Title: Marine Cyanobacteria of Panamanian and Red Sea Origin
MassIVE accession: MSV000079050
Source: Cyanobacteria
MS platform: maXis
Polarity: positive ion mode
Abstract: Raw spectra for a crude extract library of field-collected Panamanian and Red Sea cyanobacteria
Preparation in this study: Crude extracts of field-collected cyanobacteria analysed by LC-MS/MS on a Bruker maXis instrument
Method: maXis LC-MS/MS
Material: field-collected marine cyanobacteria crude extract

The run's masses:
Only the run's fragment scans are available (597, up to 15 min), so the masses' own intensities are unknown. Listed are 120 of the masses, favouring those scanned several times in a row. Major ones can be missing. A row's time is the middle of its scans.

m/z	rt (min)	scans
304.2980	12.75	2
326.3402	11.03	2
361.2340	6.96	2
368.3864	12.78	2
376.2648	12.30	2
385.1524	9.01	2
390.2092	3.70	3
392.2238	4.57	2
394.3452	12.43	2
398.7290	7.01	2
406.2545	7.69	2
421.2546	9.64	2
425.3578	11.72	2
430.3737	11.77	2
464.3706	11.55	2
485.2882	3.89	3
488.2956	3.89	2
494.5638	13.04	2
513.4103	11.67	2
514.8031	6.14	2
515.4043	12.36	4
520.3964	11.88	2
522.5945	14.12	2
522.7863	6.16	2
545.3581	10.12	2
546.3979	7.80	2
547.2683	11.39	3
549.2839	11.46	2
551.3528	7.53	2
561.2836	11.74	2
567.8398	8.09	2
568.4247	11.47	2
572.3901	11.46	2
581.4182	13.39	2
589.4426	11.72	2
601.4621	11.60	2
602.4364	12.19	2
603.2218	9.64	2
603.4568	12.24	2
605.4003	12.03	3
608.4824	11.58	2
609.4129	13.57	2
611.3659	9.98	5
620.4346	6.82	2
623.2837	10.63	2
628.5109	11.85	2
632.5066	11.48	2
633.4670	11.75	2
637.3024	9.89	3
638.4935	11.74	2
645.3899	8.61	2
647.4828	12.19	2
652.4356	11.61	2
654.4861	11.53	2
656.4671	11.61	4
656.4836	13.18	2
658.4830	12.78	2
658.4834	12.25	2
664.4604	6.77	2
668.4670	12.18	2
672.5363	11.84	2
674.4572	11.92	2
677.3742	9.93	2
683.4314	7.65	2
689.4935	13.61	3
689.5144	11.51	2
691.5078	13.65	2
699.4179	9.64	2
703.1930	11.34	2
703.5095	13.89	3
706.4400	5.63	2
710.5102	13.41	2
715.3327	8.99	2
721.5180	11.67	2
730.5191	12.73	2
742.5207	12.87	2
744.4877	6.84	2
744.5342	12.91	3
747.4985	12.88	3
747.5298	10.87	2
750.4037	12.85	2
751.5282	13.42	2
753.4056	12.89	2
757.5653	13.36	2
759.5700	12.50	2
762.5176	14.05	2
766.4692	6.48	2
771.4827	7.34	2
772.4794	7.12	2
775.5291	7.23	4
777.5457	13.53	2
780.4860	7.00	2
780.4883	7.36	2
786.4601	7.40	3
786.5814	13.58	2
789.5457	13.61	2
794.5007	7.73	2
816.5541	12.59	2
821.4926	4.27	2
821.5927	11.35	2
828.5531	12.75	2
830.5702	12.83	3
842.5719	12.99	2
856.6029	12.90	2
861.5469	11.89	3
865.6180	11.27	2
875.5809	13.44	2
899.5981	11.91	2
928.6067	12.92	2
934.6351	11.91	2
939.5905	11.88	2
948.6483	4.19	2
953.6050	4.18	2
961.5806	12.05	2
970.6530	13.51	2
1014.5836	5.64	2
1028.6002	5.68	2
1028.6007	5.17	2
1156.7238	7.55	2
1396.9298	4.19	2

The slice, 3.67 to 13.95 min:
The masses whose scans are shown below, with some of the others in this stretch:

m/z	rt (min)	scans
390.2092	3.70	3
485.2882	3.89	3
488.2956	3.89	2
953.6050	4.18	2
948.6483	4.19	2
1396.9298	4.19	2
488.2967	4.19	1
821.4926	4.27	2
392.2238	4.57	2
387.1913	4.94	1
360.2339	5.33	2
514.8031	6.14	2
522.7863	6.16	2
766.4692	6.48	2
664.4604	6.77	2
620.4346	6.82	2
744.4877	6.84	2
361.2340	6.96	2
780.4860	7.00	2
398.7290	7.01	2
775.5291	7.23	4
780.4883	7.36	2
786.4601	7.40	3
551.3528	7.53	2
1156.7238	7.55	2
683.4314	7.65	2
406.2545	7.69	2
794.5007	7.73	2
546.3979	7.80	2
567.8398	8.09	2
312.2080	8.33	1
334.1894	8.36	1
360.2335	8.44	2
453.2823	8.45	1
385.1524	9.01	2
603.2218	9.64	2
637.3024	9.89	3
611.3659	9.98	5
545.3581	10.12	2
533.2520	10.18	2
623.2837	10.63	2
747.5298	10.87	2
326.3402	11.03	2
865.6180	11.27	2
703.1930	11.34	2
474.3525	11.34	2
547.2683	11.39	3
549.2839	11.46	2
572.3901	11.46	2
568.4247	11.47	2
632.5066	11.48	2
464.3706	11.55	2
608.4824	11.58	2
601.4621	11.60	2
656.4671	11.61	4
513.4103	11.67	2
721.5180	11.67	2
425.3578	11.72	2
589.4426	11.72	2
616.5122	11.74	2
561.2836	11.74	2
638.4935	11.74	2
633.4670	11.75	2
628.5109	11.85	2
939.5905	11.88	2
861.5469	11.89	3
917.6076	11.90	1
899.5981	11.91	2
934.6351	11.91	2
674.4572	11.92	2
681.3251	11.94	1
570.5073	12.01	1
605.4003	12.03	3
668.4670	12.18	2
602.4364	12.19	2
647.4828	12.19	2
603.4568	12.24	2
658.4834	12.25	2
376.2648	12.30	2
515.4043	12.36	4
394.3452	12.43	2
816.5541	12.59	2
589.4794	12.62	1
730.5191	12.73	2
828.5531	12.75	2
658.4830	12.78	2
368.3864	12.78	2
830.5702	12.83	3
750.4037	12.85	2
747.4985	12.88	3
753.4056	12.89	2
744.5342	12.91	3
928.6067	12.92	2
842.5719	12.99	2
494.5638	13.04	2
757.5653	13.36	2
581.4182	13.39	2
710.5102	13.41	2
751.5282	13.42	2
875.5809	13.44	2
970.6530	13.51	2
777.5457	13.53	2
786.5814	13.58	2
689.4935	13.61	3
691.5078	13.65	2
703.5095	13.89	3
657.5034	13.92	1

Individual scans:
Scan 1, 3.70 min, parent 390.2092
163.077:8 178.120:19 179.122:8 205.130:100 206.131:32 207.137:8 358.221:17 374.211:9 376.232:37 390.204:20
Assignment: Tentative composition C22H32NO3S+. This spectrum alone may not be enough to confirm it. Much of the strong signal is not assigned to this ion.

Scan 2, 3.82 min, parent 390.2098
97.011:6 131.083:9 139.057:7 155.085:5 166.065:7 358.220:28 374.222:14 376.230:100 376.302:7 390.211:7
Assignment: Tentative composition C22H32NO3S+. This spectrum alone may not be enough to confirm it. Much of the strong signal is not assigned to this ion.

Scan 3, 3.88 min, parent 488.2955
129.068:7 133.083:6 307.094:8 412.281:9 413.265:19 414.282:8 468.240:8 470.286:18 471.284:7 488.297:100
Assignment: Losses from the precursor: H2O to 470.286, C2H5NO2 to 413.265. Tentative composition C26H43NNaO6+. A better scan would help confirm this. Estimated probability 0.89.

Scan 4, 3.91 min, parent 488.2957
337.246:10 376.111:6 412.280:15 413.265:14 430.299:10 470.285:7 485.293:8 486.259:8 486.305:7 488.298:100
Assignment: Losses from the precursor: H2O to 470.285, C2H5NO2 to 413.265. Tentatively glycocholic acid, CC(CCC(=O)NCC(=O)O)C1CCC2C3C(O)CC4CC(O)CCC4(C)C3CC(O)C12C or a related isomer (C26H43NO6, [M+Na]+). Estimated probability 0.51.

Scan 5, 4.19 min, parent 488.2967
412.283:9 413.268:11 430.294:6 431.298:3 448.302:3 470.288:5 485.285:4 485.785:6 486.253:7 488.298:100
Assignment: Losses from the precursor: H2O to 470.288, C2H5NO2 to 413.268. Likely glycocholic acid, CC(CCC(=O)NCC(=O)O)C1CCC2C3C(O)CC4CC(O)CCC4(C)C3CC(O)C12C or a close isomer (C26H43NO6, [M+Na]+). Estimated probability 0.89.
Candidates for C26H43NO6 [M+Na]+, with the chance of each:
0.26 glycocholic acid, CC(CCC(=O)NCC(=O)O)C1CCC2C3C(O)CC4CC(O)CCC4(C)C3CC(O)C12C
0.07 CC(CCC(=O)NCC(=O)O)C1CCC2C3(O)CCC4CC(O)CCC4(C)C3CC(O)C12C
0.67 none of these

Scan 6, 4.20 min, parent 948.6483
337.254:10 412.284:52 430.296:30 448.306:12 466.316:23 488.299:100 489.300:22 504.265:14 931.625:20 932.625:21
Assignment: Appears at about the same time as scan 5, and the two masses fit one molecule, C26H43NO6, as [M+Na]+ there and [2M+NH4]+ here. Losses from the precursor: NH3 to 931.625. Tentatively glycocholic acid, CC(CCC(=O)NCC(=O)O)C1CCC2C3C(O)CC4CC(O)CCC4(C)C3CC(O)C12C or a related isomer (C26H43NO6, [2M+NH4]+). Another ion of the same compound would help confirm this. Estimated probability 0.53.

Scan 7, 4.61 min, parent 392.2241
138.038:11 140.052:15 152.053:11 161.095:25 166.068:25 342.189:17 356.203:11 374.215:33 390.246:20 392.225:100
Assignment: Losses from the precursor: H2O to 374.215, 2 H2O to 356.203. Tentative composition C22H34NO3S+. Estimated probability 0.70.

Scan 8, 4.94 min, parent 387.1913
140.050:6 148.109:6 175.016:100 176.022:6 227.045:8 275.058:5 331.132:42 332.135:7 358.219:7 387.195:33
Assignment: Tentative composition C19H32O6P+. Estimated probability 0.66.
Candidates for C19H31O6P [M+H]+, with the chance of each:
0.18 CC(C)(C)c1ccc(OP2(=O)OCC(CO)(CO)CO2)c(C(C)(C)C)c1 (in silico)
0.82 none of these

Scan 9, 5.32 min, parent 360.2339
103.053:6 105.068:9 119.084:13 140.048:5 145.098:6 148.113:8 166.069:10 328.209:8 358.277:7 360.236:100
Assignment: Losses from the precursor: CH4O to 328.209. Tentative composition C22H34NOS+. Estimated probability 0.58.
Candidates for C22H33NOS [M+H]+, with the chance of each:
0.48 Curacin D, C=CCC(CCC=CC=CCCC=CC1CSC(C2CC2C)=N1)OC
0.52 none of these

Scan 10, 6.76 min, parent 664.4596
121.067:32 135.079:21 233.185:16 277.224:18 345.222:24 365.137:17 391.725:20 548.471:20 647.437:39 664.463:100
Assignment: Losses from the precursor: NH3 to 647.437. The ion is C34H66NO11+. A better scan would help confirm this. Estimated probability 0.92.

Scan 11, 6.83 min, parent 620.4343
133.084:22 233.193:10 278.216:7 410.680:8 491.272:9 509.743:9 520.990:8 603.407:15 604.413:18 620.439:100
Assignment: Losses from the precursor: NH3 to 603.407. The ion is C32H62NO10+. A better scan would help confirm this. Estimated probability 0.95.

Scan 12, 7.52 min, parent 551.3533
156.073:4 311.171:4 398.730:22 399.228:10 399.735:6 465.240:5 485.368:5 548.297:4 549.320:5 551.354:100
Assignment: Tentative composition C31H51O8+. A better scan would help confirm this.

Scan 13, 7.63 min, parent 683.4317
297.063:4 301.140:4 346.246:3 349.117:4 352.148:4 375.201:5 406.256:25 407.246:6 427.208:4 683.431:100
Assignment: Tentative composition C35H64NaO11+. Another ion of the same compound would help confirm this. Estimated probability 0.68.

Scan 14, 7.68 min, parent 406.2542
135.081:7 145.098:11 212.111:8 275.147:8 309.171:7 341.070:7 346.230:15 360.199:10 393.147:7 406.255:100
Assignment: Losses from the precursor: C2H4O2 to 346.230. Tentative composition C21H37NNaO5+.

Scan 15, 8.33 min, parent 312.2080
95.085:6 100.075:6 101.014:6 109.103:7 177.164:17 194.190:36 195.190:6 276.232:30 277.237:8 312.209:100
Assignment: The ion is C18H31ClNO+. Estimated probability 0.94.

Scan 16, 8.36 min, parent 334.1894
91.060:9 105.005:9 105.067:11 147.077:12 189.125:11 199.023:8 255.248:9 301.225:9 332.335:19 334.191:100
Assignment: The ion is C18H30ClNNaO+. Another ion of the same compound would help confirm this.

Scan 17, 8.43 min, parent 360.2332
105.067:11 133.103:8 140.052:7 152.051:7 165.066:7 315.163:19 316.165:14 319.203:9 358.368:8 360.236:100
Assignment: Tentative composition C22H34NOS+. A better scan would help confirm this.

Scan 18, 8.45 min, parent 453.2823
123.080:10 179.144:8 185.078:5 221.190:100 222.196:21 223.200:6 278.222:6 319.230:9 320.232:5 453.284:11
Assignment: Tentative composition C25H41O7+. Estimated probability 0.51.

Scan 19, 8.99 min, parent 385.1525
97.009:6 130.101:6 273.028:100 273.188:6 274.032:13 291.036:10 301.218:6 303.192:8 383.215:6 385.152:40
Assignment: [M+Na]+ of C20H27O4P, probably 2-Ethylhexyl diphenyl phosphate, CCCCC(CC)COP(=O)(Oc1ccccc1)Oc1ccccc1. Estimated probability 0.80.
Candidates for C20H27O4P [M+Na]+, with the chance of each:
0.80 2-Ethylhexyl diphenyl phosphate, CCCCC(CC)COP(=O)(Oc1ccccc1)Oc1ccccc1
0.20 none of these

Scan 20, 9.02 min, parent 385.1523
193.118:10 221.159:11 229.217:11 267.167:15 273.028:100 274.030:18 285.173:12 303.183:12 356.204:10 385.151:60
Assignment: Tentatively 2-Ethylhexyl diphenyl phosphate, CCCCC(CC)COP(=O)(Oc1ccccc1)Oc1ccccc1 (C20H27O4P, [M+Na]+). Estimated probability 0.58.
Candidates for C20H27O4P [M+Na]+, with the chance of each:
0.58 2-Ethylhexyl diphenyl phosphate, CCCCC(CC)COP(=O)(Oc1ccccc1)Oc1ccccc1
0.42 none of these

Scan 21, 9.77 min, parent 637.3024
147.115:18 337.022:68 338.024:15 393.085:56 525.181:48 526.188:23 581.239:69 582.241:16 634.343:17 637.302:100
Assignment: Losses from the precursor: C4H8 to 581.239. Tentative composition C33H51O8P2+. Estimated probability 0.58.
Candidates for C33H50O8P2 [M+H]+, with the chance of each:
0.47 CC(C)(C)c1ccc(OP2(=O)OCC3(CO2)COP(=O)(Oc2ccc(C(C)(C)C)cc2C(C)(C)C)OC3)c(C(C)(C)C)c1
0.53 none of these

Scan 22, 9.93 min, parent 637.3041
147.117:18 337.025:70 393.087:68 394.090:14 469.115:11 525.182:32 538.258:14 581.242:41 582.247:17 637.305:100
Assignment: Losses from the precursor: C4H8 to 581.242. Tentative composition C33H51O8P2+. Estimated probability 0.58.
Candidates for C33H50O8P2 [M+H]+, with the chance of each:
0.47 CC(C)(C)c1ccc(OP2(=O)OCC3(CO2)COP(=O)(Oc2ccc(C(C)(C)C)cc2C(C)(C)C)OC3)c(C(C)(C)C)c1
0.53 none of these

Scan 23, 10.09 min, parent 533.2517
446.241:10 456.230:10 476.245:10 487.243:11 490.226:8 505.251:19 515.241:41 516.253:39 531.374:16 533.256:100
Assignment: Likely siloxane background ion. A better scan would help confirm this. Estimated probability 0.92.

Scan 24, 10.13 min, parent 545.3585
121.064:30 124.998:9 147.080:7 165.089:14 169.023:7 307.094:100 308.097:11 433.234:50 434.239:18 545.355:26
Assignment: Tentative composition C29H54O7P+. Estimated probability 0.64.
Candidates for C29H53O7P [M+H]+, with the chance of each:
0.38 CCCCCCCCCCCCCCCCCOP(=O)(O)OCCOCCOCCOc1ccccc1
0.62 none of these

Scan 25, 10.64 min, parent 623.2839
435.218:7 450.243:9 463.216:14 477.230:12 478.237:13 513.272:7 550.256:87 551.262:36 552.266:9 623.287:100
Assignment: Losses from the precursor: C6H10O4 to 477.230. C36H39N4O6+; most likely C36H38N4O6 as [M+H]+. No structure assigned. Estimated probability 0.87. Likely class: Tetrapyrroles and derivatives. A better scan would help confirm this.

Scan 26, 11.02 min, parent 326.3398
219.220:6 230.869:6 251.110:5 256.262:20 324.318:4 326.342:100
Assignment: Tentative composition C21H44NO+. A better scan would help confirm this.

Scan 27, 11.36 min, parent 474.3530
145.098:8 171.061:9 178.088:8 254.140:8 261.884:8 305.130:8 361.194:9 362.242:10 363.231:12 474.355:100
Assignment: Tentative composition C29H48NO4+. A better scan would help confirm this.

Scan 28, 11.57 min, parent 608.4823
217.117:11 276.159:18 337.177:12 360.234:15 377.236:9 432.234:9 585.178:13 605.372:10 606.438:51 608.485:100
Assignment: Tentative composition C34H67NNaO6+. Another ion of the same compound would help confirm this.

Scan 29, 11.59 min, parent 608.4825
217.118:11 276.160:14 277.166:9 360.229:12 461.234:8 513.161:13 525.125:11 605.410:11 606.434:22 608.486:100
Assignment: Tentative composition C34H67NNaO6+. Another ion of the same compound would help confirm this.

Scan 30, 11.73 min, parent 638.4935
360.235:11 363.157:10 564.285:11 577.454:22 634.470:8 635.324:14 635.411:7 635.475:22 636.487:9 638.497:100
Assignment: The ion is C35H69NNaO7+. Another ion of the same compound would help confirm this.

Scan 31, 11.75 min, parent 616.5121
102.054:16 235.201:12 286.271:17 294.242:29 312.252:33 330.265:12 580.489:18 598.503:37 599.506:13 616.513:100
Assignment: C35H70NO7+; most likely C35H69NO7 as [M+H]+. No structure assigned. Estimated probability 0.95.

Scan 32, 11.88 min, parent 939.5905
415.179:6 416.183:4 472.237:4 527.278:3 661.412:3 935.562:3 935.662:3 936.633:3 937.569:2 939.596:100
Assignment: Tentatively CC(C)(C)c1cc(CCC(=O)OCC(CO)(COC(=O)CCc2cc(C(C)(C)C)c(O)c(C(C)(C)C)c2)COC(=O)CCc2cc(C(C)(C)C)c(O)c(C(C)(C)C)c2)cc(C(C)(C)C)c1O or a related isomer (C56H84O10, [M+Na]+). A better scan would help confirm this. Estimated probability 0.51.
Candidates for C56H84O10 [M+Na]+, with the chance of each:
0.31 CC(C)(C)c1cc(CCC(=O)OCC(CO)(COC(=O)CCc2cc(C(C)(C)C)c(O)c(C(C)(C)C)c2)COC(=O)CCc2cc(C(C)(C)C)c(O)c(C(C)(C)C)c2)cc(C(C)(C)C)c1O
0.05 COCC(COC(=O)CCc1cc(C(C)C)c(O)c(C(C)(C)C)c1)(COC(=O)CCc1cc(C(C)(C)C)c(O)c(C(C)(C)C)c1)COC(=O)CCc1cc(C(C)(C)C)c(O)c(C(C)(C)C)c1
0.64 none of these

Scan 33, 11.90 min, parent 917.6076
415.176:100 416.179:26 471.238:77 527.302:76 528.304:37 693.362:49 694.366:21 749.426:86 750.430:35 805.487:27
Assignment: Comes out with scan 32, and the two masses fit one molecule, C56H84O10, as [M+Na]+ there and [M+H]+ here. Tentatively CC(C)(C)c1cc(CCC(=O)OCC(CO)(COC(=O)CCc2cc(C(C)(C)C)c(O)c(C(C)(C)C)c2)COC(=O)CCc2cc(C(C)(C)C)c(O)c(C(C)(C)C)c2)cc(C(C)(C)C)c1O (C56H84O10, [M+H]+). Estimated probability 0.57.
Candidates for C56H84O10 [M+H]+, with the chance of each:
0.57 CC(C)(C)c1cc(CCC(=O)OCC(CO)(COC(=O)CCc2cc(C(C)(C)C)c(O)c(C(C)(C)C)c2)COC(=O)CCc2cc(C(C)(C)C)c(O)c(C(C)(C)C)c2)cc(C(C)(C)C)c1O
0.43 none of these

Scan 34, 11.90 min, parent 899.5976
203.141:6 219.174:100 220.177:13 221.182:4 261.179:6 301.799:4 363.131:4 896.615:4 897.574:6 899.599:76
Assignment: Tentative composition C56H83O9+. Estimated probability 0.67.
Candidates for C56H84O10 [M+H-H2O]+, with the chance of each:
0.32 CC(C)(C)c1cc(CCC(=O)OCC(CO)(COC(=O)CCc2cc(C(C)(C)C)c(O)c(C(C)(C)C)c2)COC(=O)CCc2cc(C(C)(C)C)c(O)c(C(C)(C)C)c2)cc(C(C)(C)C)c1O
0.68 none of these

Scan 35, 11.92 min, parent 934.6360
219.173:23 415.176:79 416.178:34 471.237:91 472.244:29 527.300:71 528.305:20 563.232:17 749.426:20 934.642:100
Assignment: Comes out with scan 32, and together they fit one molecule, C56H84O10, as [M+Na]+ there and [M+NH4]+ here. So this ion is probably C56H88NO10+.

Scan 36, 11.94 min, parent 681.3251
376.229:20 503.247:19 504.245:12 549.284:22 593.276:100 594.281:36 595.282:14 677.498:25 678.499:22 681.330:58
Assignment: Losses from the precursor: C5H8O4 to 549.284. Tentative composition C36H50NaO11+. Estimated probability 0.57.
Candidates for C36H50O11 [M+Na]+, with the chance of each:
0.14 CCC(C)C(=O)OC1C2C(OC(=O)C(C)C)C(C)(C)C(CC(=O)OC)C3(C)C4CCC5(C)C(c6ccoc6)OC(=O)CC5C14OC23O
0.86 none of these

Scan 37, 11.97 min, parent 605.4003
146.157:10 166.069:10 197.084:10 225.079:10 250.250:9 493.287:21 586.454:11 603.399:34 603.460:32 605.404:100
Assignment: Tentative composition C33H58NaO8+. A better scan would help confirm this.

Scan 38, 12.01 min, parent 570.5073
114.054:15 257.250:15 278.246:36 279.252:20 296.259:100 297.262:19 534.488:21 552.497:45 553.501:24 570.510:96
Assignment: Losses from the precursor: H2O to 552.497, 2 H2O to 534.488. Tentatively the lipid Cer 34:1;O4 (C34H67NO5, [M+H]+). Estimated probability 0.54.

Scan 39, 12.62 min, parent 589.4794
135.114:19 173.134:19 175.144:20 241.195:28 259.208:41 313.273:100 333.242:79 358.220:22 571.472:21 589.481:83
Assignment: C37H65O5+; most likely C37H64O5 as [M+H]+. No structure assigned. Estimated probability 0.95. Likely class: Glycerolipids.

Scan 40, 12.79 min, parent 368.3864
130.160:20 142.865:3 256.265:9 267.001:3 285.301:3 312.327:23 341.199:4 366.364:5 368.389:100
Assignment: C24H50NO+; most likely C24H49NO as [M+H]+. No structure assigned. Estimated probability 0.92.
Candidates for C24H49NO [M+H]+, with the chance of each:
0.38 N,N-dibutylhexadecanamide, CCCCCCCCCCCCCCCC(=O)N(CCCC)CCCC
0.06 CCCCCCCCCCCCCCCC(=O)N(CC(C)C)CC(C)C (in silico)
0.56 none of these

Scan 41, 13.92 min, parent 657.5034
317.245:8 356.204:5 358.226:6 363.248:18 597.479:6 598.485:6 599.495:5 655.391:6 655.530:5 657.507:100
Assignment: Losses from the precursor: C2H4O2 to 597.479. Tentative composition C39H70NaO6+.

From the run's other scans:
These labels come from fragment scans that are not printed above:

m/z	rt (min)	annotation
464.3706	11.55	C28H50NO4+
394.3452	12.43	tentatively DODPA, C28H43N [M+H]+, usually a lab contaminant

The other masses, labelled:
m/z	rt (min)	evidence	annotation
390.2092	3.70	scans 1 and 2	tentatively C22H32NO3S+ (the spectrum may be mixed)
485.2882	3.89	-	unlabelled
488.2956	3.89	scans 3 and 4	tentatively glycocholic acid or an isomer, C26H43NO6 [M+Na]+
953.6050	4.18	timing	probably [2M+Na]+ of the molecule that gives 488.2967 (likely glycocholic acid or an isomer)
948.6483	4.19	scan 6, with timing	probably [2M+NH4]+ of the molecule that gives 488.2967 (likely glycocholic acid or an isomer)
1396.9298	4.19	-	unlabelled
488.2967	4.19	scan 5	likely glycocholic acid or an isomer, C26H43NO6 [M+Na]+
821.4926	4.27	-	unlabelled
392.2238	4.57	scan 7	tentatively C22H34NO3S+
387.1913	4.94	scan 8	tentatively C19H32O6P+
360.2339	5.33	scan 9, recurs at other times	tentatively C22H34NOS+ (perhaps background, or a peak's tail)
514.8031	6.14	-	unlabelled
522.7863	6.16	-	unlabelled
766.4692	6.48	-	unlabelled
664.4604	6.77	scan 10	probably C34H66NO11+
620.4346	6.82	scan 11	probably C32H62NO10+
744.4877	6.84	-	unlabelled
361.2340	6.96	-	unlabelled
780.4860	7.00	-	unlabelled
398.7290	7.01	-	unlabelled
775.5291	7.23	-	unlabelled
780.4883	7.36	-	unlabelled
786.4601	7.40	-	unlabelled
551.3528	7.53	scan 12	tentatively C31H51O8+
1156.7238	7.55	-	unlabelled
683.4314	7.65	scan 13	tentatively C35H64NaO11+
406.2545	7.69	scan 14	tentatively C21H37NNaO5+
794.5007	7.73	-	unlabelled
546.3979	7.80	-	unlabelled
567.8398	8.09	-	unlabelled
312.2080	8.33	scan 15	C18H31ClNO+
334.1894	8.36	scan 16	probably C18H30ClNNaO+
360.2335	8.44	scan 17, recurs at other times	tentatively C22H34NOS+ (perhaps background, or a peak's tail)
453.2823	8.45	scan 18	tentatively C25H41O7+
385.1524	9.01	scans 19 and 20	likely 2-Ethylhexyl diphenyl phosphate, C20H27O4P [M+Na]+, usually a lab contaminant
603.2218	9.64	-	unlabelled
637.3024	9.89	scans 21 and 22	tentatively C33H51O8P2+
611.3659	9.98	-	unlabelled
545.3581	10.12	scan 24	tentatively C29H54O7P+
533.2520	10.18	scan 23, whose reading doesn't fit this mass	unlabelled
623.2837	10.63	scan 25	probably C36H38N4O6 [M+H]+
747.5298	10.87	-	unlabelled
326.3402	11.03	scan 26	tentatively C21H44NO+
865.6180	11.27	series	probably an ethoxylated polymer, one of a series 44.026 Da apart in neutral mass
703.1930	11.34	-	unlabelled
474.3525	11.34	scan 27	tentatively C29H48NO4+
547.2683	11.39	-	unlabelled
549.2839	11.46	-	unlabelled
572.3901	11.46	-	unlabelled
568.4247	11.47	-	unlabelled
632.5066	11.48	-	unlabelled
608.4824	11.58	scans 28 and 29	tentatively C34H67NNaO6+
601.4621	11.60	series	probably an ethoxylated polymer, one of a series 44.026 Da apart in neutral mass
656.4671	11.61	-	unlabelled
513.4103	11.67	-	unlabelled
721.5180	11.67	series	probably an ethoxylated polymer, one of a series 44.026 Da apart in neutral mass
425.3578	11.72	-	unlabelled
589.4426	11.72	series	probably an ethoxylated polymer, one of a series 44.026 Da apart in neutral mass
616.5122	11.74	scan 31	probably C35H69NO7 [M+H]+
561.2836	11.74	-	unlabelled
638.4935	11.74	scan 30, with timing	probably [M+Na]+ of the molecule that gives 616.5122 (C35H69NO7)
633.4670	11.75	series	probably an ethoxylated polymer, one of a series 44.026 Da apart in neutral mass
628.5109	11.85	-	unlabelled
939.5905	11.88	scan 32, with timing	probably [M+Na]+ of the molecule that gives 917.6076 (C56H84O10), usually a lab contaminant
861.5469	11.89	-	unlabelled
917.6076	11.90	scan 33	tentatively CC(C)(C)c1cc(CCC(=O)OCC(CO)(COC(=O)CCc2cc(C(C)(C)C)c(O)c(C(C)(C)C)c2)COC(=O)CCc2cc(C(C)(C)C)c(O)c(C(C)(C)C)c2)cc(C(C)(C)C)c1O, C56H84O10 [M+H]+, usually a lab contaminant
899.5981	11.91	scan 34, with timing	probably [M+H-H2O]+ of the molecule that gives 917.6076 (C56H84O10), usually a lab contaminant
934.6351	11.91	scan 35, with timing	probably [M+NH4]+ of the molecule that gives 917.6076 (C56H84O10), usually a lab contaminant
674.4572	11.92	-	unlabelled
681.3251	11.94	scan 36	tentatively C36H50NaO11+
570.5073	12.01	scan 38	tentatively Cer 34:1;O4, C34H67NO5 [M+H]+
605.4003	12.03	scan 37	tentatively C33H58NaO8+
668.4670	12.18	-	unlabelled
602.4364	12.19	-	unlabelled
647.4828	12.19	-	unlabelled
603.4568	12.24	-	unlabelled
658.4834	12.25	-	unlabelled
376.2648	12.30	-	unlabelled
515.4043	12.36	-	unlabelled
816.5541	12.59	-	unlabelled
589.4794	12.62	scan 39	probably C37H64O5 [M+H]+
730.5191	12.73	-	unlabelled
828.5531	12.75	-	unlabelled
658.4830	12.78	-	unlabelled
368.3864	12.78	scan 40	probably C24H49NO [M+H]+
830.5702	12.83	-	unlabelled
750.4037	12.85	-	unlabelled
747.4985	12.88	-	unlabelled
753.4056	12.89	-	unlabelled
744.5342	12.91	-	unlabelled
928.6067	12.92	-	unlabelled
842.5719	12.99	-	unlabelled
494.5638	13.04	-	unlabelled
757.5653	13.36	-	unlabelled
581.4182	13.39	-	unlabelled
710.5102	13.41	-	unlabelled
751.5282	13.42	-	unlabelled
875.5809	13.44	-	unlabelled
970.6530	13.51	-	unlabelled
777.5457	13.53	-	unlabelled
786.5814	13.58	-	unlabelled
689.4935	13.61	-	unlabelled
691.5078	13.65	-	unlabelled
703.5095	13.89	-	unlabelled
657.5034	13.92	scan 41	tentatively C39H70NaO6+

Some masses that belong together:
- At 4.19 min, 3 masses probably come from one molecule, likely glycocholic acid or an isomer (C26H43NO6): 488.2967 [M+Na]+, 953.6050 [2M+Na]+ and 948.6483 [2M+NH4]+.
- At 11.74 min, 2 masses probably come from one molecule, C35H69NO7: 616.5122 [M+H]+ and 638.4935 [M+Na]+.
- At 11.90 min, 4 masses probably come from one molecule, tentatively CC(C)(C)c1cc(CCC(=O)OCC(CO)(COC(=O)CCc2cc(C(C)(C)C)c(O)c(C(C)(C)C)c2)COC(=O)CCc2cc(C(C)(C)C)c(O)c(C(C)(C)C)c2)cc(C(C)(C)C)c1O (C56H84O10), usually a lab contaminant: 917.6076 [M+H]+, 939.5905 [M+Na]+, 934.6351 [M+NH4]+ and 899.5981 [M+H-H2O]+.